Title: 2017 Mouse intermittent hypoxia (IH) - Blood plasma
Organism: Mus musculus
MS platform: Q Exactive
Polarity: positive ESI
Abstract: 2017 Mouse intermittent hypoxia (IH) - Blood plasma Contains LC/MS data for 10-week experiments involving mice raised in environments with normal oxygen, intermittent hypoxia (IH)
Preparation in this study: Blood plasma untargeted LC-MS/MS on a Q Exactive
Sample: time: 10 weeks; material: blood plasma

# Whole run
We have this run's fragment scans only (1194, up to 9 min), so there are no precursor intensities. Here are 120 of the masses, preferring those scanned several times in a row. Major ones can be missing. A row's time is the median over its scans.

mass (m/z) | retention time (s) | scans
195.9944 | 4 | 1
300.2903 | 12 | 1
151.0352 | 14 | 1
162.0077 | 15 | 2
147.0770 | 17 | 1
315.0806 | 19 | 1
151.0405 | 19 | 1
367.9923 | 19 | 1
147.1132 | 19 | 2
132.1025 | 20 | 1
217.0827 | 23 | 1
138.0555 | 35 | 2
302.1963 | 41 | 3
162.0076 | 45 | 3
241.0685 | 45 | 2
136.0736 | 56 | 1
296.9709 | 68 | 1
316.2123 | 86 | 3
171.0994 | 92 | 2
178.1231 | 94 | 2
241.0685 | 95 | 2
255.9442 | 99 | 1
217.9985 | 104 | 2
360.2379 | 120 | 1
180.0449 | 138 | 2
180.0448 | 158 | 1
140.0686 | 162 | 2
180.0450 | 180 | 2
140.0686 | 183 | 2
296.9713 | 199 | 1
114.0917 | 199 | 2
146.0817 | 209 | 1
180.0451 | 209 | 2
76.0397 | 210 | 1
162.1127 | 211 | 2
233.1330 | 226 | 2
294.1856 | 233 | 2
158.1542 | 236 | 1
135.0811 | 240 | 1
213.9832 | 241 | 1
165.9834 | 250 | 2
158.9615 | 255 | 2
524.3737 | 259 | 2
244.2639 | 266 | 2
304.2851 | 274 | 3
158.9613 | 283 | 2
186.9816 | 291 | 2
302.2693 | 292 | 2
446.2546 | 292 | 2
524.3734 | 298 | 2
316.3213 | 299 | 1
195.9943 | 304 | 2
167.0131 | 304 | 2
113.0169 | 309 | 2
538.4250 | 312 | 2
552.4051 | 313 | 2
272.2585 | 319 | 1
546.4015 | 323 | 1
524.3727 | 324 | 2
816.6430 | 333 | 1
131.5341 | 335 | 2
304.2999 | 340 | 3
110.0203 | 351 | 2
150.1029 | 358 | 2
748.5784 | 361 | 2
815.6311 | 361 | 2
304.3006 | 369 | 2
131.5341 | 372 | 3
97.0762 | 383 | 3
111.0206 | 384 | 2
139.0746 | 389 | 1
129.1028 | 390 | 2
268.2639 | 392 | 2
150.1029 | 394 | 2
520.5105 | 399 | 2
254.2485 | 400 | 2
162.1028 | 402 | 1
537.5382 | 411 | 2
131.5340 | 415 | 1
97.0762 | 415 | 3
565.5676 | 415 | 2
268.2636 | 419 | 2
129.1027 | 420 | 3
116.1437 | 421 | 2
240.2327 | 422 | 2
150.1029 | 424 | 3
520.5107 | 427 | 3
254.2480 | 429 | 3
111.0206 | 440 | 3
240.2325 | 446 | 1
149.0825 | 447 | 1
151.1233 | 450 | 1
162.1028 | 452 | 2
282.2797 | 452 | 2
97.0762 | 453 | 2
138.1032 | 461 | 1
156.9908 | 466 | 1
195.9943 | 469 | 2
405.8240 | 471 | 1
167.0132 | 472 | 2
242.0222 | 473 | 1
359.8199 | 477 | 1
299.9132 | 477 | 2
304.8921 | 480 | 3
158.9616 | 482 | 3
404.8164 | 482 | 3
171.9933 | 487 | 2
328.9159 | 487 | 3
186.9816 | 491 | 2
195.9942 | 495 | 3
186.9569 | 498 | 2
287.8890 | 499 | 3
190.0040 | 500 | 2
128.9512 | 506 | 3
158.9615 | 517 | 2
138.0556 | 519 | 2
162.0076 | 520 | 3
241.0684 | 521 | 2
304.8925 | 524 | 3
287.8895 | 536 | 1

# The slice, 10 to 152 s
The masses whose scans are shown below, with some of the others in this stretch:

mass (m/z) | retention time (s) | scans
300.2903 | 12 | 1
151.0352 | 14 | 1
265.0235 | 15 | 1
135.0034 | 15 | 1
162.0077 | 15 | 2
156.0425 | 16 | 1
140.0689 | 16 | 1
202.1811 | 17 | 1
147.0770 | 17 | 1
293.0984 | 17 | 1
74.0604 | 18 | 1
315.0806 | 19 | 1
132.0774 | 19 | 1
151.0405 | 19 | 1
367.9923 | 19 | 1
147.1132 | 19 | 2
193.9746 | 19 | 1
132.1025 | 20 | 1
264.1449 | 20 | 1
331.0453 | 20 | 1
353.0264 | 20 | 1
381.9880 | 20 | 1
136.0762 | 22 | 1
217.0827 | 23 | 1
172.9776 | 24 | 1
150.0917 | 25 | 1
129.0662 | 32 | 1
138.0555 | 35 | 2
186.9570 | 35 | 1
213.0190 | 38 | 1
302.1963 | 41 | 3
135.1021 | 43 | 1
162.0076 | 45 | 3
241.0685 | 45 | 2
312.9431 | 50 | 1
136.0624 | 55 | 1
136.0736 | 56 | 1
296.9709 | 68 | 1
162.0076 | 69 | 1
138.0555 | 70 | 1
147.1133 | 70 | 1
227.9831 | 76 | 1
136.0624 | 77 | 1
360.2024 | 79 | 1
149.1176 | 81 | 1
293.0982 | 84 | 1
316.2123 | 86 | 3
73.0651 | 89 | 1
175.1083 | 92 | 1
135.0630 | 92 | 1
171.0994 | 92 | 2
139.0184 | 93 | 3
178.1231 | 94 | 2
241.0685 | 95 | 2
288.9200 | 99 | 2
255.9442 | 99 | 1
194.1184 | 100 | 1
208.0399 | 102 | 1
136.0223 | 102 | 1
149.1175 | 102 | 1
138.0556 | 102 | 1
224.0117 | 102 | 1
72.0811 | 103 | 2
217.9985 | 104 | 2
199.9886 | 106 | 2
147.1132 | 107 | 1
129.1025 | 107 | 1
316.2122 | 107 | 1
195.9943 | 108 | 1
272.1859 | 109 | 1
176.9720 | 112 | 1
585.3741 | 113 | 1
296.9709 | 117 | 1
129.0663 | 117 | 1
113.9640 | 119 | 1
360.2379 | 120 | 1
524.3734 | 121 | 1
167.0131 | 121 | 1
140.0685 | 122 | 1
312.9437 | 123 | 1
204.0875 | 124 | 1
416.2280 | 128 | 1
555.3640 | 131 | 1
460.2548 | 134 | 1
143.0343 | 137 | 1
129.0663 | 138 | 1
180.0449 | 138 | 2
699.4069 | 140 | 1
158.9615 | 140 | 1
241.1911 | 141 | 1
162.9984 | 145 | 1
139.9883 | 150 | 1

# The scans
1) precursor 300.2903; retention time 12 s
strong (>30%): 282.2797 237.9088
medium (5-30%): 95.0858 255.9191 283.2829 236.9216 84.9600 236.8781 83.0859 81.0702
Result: The ion is C18H38NO2+.
Peak formulas, by exact mass:
81.0702: C6H9+
83.0859: C6H11+
95.0858: C7H11+
282.2797: C18H36NO+ (loss of H2O)

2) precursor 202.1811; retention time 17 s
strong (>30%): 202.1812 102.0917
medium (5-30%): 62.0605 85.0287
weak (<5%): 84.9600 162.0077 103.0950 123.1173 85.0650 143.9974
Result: Formula C11H23NO2, ion [M+H]+. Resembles 4-Hydroxy-1-(2-hydroxyethyl)-2,2,6,6-tetramethylpiperidine (CC1(C)CC(O)CC(C)(C)N1CCO) but not peak for peak; possibly an isomer.
Peak formulas, by exact mass:
62.0605: C2H8NO+
85.0650: C5H9O+
102.0917: C5H12NO+
123.1173: C9H15+
202.1812: C11H24NO2+ (precursor)

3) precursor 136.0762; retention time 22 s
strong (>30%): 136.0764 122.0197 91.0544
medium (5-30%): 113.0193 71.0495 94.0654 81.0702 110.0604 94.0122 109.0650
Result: The ion is C8H10NO+.
Peak formulas, by exact mass:
71.0495: C4H7O+ (loss of C4H3N)
81.0702: C6H9+ (loss of C2HNO)
91.0544: C7H7+ (loss of CH3NO)
94.0654: C6H8N+ (loss of C2H2O)
109.0650: C7H9O+ (loss of HCN)
110.0604: C6H8NO+ (loss of C2H2)
136.0764: C8H10NO+ (precursor)

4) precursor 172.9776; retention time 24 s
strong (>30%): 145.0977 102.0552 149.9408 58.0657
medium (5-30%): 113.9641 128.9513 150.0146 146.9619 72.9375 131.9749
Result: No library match. No formula scored well.

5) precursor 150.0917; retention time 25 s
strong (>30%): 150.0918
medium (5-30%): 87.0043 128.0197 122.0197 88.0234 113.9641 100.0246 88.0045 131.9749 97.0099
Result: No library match. No formula scored well.

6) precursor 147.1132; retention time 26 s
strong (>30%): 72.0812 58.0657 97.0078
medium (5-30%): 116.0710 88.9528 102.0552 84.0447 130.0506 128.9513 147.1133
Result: The ion is C6H15N2O2+.
Peak formulas, by exact mass:
58.0657: C3H8N+ (loss of C3H7NO2)
72.0812: C4H10N+ (loss of C2H5NO2)
84.0447: C4H6NO+
102.0552: C4H8NO2+ (loss of C2H7N)
116.0710: C5H10NO2+ (loss of CH5N)
147.1133: C6H15N2O2+ (precursor)

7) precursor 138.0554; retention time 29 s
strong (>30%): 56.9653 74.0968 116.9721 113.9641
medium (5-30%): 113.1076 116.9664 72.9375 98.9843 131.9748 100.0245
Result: Ion formula probably C7H8NO2+. This spectrum alone may not be enough to confirm it. Much of the strong signal is not assigned to this ion.

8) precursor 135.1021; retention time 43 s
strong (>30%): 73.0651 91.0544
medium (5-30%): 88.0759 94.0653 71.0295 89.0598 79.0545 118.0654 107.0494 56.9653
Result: Ion formula probably C6H15O3+. This spectrum alone may not be enough to confirm it.

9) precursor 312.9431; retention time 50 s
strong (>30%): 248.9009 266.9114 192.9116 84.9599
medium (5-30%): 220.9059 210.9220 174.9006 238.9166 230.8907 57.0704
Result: Likely inorganic or metal-containing ion.

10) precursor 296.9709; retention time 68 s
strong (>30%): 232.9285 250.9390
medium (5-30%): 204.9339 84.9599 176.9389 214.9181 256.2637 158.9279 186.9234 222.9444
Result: Likely inorganic or metal-containing ion.

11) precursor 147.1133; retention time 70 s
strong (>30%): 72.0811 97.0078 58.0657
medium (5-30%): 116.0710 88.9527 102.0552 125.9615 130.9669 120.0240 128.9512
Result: The ion is C6H15N2O2+.

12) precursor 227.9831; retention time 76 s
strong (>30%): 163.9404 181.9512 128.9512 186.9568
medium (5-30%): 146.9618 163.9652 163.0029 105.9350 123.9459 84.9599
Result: Likely inorganic or metal-containing ion.

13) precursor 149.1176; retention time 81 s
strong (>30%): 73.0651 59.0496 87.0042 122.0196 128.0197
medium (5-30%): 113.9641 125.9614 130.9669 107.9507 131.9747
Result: Likely formula C7H16O3 ([M+H]+, ion C7H17O3+). Much of the strong signal is not assigned to this ion.

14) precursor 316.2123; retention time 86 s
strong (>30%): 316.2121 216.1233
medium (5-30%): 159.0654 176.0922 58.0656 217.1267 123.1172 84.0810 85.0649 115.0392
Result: [M+H]+ of C16H29NO5; best candidate, uncertain: COC(=O)CCC(=O)OCCN1C(C)(C)CC(O)CC1(C)C.
Candidates for C16H29NO5 [M+H]+, with the chance of each:
COC(=O)CCC(=O)OCCN1C(C)(C)CC(O)CC1(C)C, p=64%
C=C(CC(=O)OC)OOCCN1C(C)(C)CC(O)CC1(C)C, p=6%
COC(=O)CCC(=O)OCCN1C(C)(C)CCC(O)C1(C)C, p=3%
not listed, p=27%
Peak formulas, by exact mass:
58.0656: C3H8N+
84.0810: C5H10N+
85.0649: C5H9O+
115.0392: C5H7O3+
123.1172: C9H15+
159.0654: C7H11O4+
176.0922: C7H14NO4+
216.1233: C10H18NO4+
316.2121: C16H30NO5+ (precursor)

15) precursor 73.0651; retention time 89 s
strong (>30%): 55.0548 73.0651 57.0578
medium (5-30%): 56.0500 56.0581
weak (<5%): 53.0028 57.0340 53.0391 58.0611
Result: Likely formula C4H8O ([M+H]+, ion C4H9O+). A better scan would help confirm this.
Candidates for C4H8O [M+H]+, with the chance of each:
2-methylpropanal, CC(C)C=O, p=35%
Butanone, CCC(C)=O, p=10%
not listed, p=55%
Peak formulas, by exact mass:
55.0548: C4H7+ (loss of H2O)
73.0651: C4H9O+ (precursor)

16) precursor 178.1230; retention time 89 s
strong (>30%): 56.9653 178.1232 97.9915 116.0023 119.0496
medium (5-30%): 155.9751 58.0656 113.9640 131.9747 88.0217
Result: Ion formula probably C11H16NO+. This spectrum alone may not be enough to confirm it. Much of the strong signal is not assigned to this ion.

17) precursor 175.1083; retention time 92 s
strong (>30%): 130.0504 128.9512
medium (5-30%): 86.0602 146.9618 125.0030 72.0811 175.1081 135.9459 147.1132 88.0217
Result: Likely formula C7H14N2O3 ([M+H]+, ion C7H15N2O3+). A better scan would help confirm this.
Peak formulas, by exact mass:
72.0811: C4H10N+
86.0602: C4H8NO+ (loss of C3H7NO2)
130.0504: C5H8NO3+ (loss of C2H7N)
147.1132: C6H15N2O2+ (loss of CO)
175.1081: C7H15N2O3+ (precursor)

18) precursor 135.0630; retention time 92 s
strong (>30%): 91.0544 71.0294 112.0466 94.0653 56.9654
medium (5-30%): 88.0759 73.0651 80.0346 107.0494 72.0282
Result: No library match. No formula scored well.

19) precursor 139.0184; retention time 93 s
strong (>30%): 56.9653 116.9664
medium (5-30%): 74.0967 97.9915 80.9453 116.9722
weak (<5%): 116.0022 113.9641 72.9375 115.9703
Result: Likely inorganic or metal-containing ion.

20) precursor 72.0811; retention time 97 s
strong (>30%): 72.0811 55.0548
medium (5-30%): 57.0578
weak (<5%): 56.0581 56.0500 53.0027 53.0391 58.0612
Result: Likely formula C4H9N ([M+H]+, ion C4H10N+).
Candidates, with the chance of each:
Pyrrolidine, C1CCNC1 as [M+H]+, p=33%
1-amino-2-methylpropan-2-ol, CC(C)(O)CN as [M+H-H2O]+, p=5%
not listed, p=62%
Peak formulas, by exact mass:
55.0548: C4H7+ (loss of NH3)
72.0811: C4H10N+ (precursor)

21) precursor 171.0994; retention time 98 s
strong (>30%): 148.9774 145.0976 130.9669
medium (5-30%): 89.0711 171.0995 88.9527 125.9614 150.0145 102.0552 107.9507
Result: Ion formula probably C7H16NaO3+. This ion alone may not settle the call. Much of the strong signal is not assigned to this ion.

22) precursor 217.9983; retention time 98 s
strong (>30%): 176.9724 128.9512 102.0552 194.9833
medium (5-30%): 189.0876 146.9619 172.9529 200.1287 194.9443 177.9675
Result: Likely iron adduct ion: FeC5H10N2O4+.

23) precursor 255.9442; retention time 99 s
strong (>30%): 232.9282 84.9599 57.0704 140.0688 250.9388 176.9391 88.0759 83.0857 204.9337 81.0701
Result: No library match. No formula scored well.

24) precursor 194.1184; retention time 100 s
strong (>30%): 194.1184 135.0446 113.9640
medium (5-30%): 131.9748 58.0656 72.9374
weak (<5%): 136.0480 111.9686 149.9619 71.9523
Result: Likely formula C11H15NO2 ([M+H]+, ion C11H16NO2+).

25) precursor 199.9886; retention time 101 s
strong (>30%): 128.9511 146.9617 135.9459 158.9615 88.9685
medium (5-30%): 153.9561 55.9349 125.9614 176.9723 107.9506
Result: Likely inorganic or metal-containing ion.

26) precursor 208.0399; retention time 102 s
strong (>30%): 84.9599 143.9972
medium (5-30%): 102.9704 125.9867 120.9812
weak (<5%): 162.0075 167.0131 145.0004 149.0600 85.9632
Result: Likely calcium adduct ion: CaC7H10N3O2+.

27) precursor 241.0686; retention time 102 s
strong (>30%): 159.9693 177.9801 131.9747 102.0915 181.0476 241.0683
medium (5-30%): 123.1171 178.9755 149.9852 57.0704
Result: The ion is C9H14NaO6+. Much of the strong signal is not assigned to this ion.

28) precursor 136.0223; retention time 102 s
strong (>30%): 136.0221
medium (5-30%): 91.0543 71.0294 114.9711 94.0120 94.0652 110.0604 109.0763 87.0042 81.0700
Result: Ion formula probably C7H6NS+. This spectrum alone may not be enough to confirm it.

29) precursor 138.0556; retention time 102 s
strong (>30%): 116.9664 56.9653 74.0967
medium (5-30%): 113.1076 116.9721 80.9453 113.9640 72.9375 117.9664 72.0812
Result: Ion formula probably C7H8NO2+. This spectrum alone may not be enough to confirm it. Much of the strong signal is not assigned to this ion.

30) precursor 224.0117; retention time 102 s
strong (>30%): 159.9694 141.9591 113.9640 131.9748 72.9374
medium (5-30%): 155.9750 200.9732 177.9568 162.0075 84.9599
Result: Likely inorganic or metal-containing ion.

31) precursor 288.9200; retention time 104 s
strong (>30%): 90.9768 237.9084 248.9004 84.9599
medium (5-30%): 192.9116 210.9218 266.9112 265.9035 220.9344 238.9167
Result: Likely inorganic or metal-containing ion.

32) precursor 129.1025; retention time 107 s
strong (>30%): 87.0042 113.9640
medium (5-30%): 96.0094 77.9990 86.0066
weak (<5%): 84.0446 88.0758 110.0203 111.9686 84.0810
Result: The ion is C6H13N2O+. This ion alone may not settle the call. Much of the strong signal is not assigned to this ion.

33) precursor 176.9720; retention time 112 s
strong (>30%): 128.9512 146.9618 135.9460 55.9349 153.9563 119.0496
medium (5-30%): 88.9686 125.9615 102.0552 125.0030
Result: Likely inorganic or metal-containing ion.

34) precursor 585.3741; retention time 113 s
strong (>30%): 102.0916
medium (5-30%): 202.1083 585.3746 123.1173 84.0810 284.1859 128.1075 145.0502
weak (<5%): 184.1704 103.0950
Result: Ion formula probably C30H53N2O9+.
Candidates for C30H52N2O9 [M+H]+, with the chance of each:
CC1(C)CC(OC(=O)CCC(=O)OC2CC(C)(C)N(CCOC(=O)CCC(=O)O)C(C)(C)C2)CC(C)(C)N1CCO (in silico), p=10%
not listed, p=90%
Peak formulas, by exact mass:
84.0810: C5H10N+
102.0916: C5H12NO+
123.1173: C9H15+
128.1075: C7H14NO+
145.0502: C6H9O4+
184.1704: C11H22NO+
202.1083: C9H16NO4+
284.1859: C15H26NO4+
585.3746: C30H53N2O9+ (precursor)

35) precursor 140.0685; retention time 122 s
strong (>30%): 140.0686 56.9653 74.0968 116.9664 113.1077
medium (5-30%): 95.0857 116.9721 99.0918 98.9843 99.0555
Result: Ion formula probably C5H11NNaO2+. This ion alone may not settle the call. Much of the strong signal is not assigned to this ion.

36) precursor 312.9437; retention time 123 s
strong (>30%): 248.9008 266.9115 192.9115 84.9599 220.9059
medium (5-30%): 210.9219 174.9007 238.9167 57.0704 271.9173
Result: Likely inorganic or metal-containing ion.

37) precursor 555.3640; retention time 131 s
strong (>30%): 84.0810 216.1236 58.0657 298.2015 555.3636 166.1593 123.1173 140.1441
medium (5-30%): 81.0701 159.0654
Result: Likely formula C29H50N2O8 ([M+H]+, ion C29H51N2O8+).
Peak formulas, by exact mass:
58.0657: C3H8N+
81.0701: C6H9+
84.0810: C5H10N+
123.1173: C9H15+
140.1441: C9H18N+
159.0654: C7H11O4+
166.1593: C11H20N+
216.1236: C10H18NO4+
298.2015: C16H28NO4+
555.3636: C29H51N2O8+ (precursor)

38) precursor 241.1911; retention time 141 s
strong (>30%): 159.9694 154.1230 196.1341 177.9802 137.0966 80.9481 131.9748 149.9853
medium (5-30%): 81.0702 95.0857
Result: Ion formula probably C13H25N2O2+.
Peak formulas, by exact mass:
81.0702: C6H9+
95.0857: C7H11+
137.0966: C9H13O+
154.1230: C9H16NO+ (loss of C4H9NO)
196.1341: C11H18NO2+ (loss of C2H7N)

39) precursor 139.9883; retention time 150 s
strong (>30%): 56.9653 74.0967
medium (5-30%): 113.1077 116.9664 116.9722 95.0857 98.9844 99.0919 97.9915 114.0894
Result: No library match. No formula scored well.

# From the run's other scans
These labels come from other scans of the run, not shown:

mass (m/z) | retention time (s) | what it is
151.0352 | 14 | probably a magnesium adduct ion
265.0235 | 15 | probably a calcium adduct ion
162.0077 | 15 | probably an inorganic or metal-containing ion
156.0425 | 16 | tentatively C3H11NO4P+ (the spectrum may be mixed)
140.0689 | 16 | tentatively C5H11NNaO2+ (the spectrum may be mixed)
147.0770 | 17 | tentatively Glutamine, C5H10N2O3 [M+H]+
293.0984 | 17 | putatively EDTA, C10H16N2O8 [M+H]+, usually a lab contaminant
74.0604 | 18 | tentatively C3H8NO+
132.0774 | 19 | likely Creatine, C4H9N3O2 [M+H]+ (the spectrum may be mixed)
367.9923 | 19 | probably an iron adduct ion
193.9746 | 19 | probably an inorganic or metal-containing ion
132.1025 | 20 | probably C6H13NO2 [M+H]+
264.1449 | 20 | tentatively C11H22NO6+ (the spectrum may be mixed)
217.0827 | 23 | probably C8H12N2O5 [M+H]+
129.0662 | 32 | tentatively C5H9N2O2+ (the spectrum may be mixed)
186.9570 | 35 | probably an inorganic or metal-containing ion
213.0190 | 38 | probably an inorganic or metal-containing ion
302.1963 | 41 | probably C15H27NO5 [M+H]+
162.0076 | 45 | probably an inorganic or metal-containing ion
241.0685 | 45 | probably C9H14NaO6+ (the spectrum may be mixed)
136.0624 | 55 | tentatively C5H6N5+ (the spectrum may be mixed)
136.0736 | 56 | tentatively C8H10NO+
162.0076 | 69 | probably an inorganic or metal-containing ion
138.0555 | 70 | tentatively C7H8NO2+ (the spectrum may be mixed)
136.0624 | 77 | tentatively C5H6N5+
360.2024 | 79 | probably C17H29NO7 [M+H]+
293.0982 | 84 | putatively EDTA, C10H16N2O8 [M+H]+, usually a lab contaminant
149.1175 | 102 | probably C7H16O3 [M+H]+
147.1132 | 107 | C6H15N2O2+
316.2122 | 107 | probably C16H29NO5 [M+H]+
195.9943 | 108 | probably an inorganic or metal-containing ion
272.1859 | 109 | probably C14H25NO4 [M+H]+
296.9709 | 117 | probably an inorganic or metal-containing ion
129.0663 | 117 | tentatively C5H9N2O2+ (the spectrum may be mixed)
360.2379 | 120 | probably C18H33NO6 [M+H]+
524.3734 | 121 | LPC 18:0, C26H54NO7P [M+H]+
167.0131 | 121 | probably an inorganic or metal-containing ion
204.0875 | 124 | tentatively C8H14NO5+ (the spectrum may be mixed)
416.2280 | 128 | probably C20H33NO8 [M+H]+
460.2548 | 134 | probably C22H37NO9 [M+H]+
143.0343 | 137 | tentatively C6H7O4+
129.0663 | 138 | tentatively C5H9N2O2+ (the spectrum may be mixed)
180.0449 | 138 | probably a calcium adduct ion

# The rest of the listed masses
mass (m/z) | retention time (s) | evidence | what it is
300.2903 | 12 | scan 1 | C18H38NO2+
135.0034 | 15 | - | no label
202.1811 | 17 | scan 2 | tentatively 4-Hydroxy-1-(2-hydroxyethyl)-2,2,6,6-tetramethylpiperidine or an isomer, C11H23NO2 [M+H]+, usually a lab contaminant
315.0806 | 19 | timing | probably [M+Na]+ of the molecule that gives 293.0984 (putatively EDTA), usually a lab contaminant
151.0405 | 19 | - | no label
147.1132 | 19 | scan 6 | C6H15N2O2+
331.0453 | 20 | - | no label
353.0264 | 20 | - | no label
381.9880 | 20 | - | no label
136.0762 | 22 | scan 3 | C8H10NO+
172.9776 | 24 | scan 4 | no label
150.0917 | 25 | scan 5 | no label
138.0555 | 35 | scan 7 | tentatively C7H8NO2+ (the spectrum may be mixed)
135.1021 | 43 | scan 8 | tentatively C6H15O3+
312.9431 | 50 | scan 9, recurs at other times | probably an inorganic or metal-containing ion (perhaps background, or a peak's tail)
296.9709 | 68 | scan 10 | probably an inorganic or metal-containing ion
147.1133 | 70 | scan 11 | probably C6H15N2O2+
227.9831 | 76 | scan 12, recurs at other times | probably an inorganic or metal-containing ion (perhaps background, or a peak's tail)
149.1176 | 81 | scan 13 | probably C7H16O3 [M+H]+ (the spectrum may be mixed)
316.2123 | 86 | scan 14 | tentatively COC(=O)CCC(=O)OCCN1C(C)(C)CC(O)CC1(C)C, C16H29NO5 [M+H]+, usually a lab contaminant
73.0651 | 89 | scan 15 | probably C4H8O [M+H]+
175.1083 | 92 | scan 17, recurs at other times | probably C7H14N2O3 [M+H]+ (perhaps background, or a peak's tail)
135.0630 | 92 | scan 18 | no label
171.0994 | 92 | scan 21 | tentatively C7H16NaO3+ (the spectrum may be mixed)
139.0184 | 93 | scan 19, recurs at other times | probably an inorganic or metal-containing ion (perhaps background, or a peak's tail)
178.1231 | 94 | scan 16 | tentatively C11H16NO+ (the spectrum may be mixed)
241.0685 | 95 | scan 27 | probably C9H14NaO6+ (the spectrum may be mixed)
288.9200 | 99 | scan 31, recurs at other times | probably an inorganic or metal-containing ion (perhaps background, or a peak's tail)
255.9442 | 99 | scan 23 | no label
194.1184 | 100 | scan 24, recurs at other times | probably C11H15NO2 [M+H]+ (perhaps background, or a peak's tail)
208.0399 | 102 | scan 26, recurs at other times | probably a calcium adduct ion (perhaps background, or a peak's tail)
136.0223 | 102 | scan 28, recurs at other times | tentatively C7H6NS+ (perhaps background, or a peak's tail)
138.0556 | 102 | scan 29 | tentatively C7H8NO2+ (the spectrum may be mixed)
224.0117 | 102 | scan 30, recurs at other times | probably an inorganic or metal-containing ion (perhaps background, or a peak's tail)
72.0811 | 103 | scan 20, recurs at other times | probably C4H9N [M+H]+ (perhaps background, or a peak's tail)
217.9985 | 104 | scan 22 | probably an iron adduct ion
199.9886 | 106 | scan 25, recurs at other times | probably an inorganic or metal-containing ion (perhaps background, or a peak's tail)
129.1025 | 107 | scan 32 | probably C6H13N2O+ (the spectrum may be mixed)
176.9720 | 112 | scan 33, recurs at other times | probably an inorganic or metal-containing ion (perhaps background, or a peak's tail)
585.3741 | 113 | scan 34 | tentatively C30H53N2O9+
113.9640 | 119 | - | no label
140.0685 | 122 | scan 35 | tentatively C5H11NNaO2+ (the spectrum may be mixed)
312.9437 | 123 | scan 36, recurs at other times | probably an inorganic or metal-containing ion (perhaps background, or a peak's tail)
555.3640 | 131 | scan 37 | probably C29H50N2O8 [M+H]+
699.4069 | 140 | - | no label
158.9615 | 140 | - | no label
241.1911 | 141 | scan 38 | tentatively C13H25N2O2+
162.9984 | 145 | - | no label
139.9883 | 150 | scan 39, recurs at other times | no label (perhaps background, or a peak's tail)

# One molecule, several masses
- At 17 s, 2 masses probably come from one molecule, putatively EDTA (C10H16N2O8), usually a lab contaminant: 293.0984 [M+H]+ and 315.0806 [M+Na]+.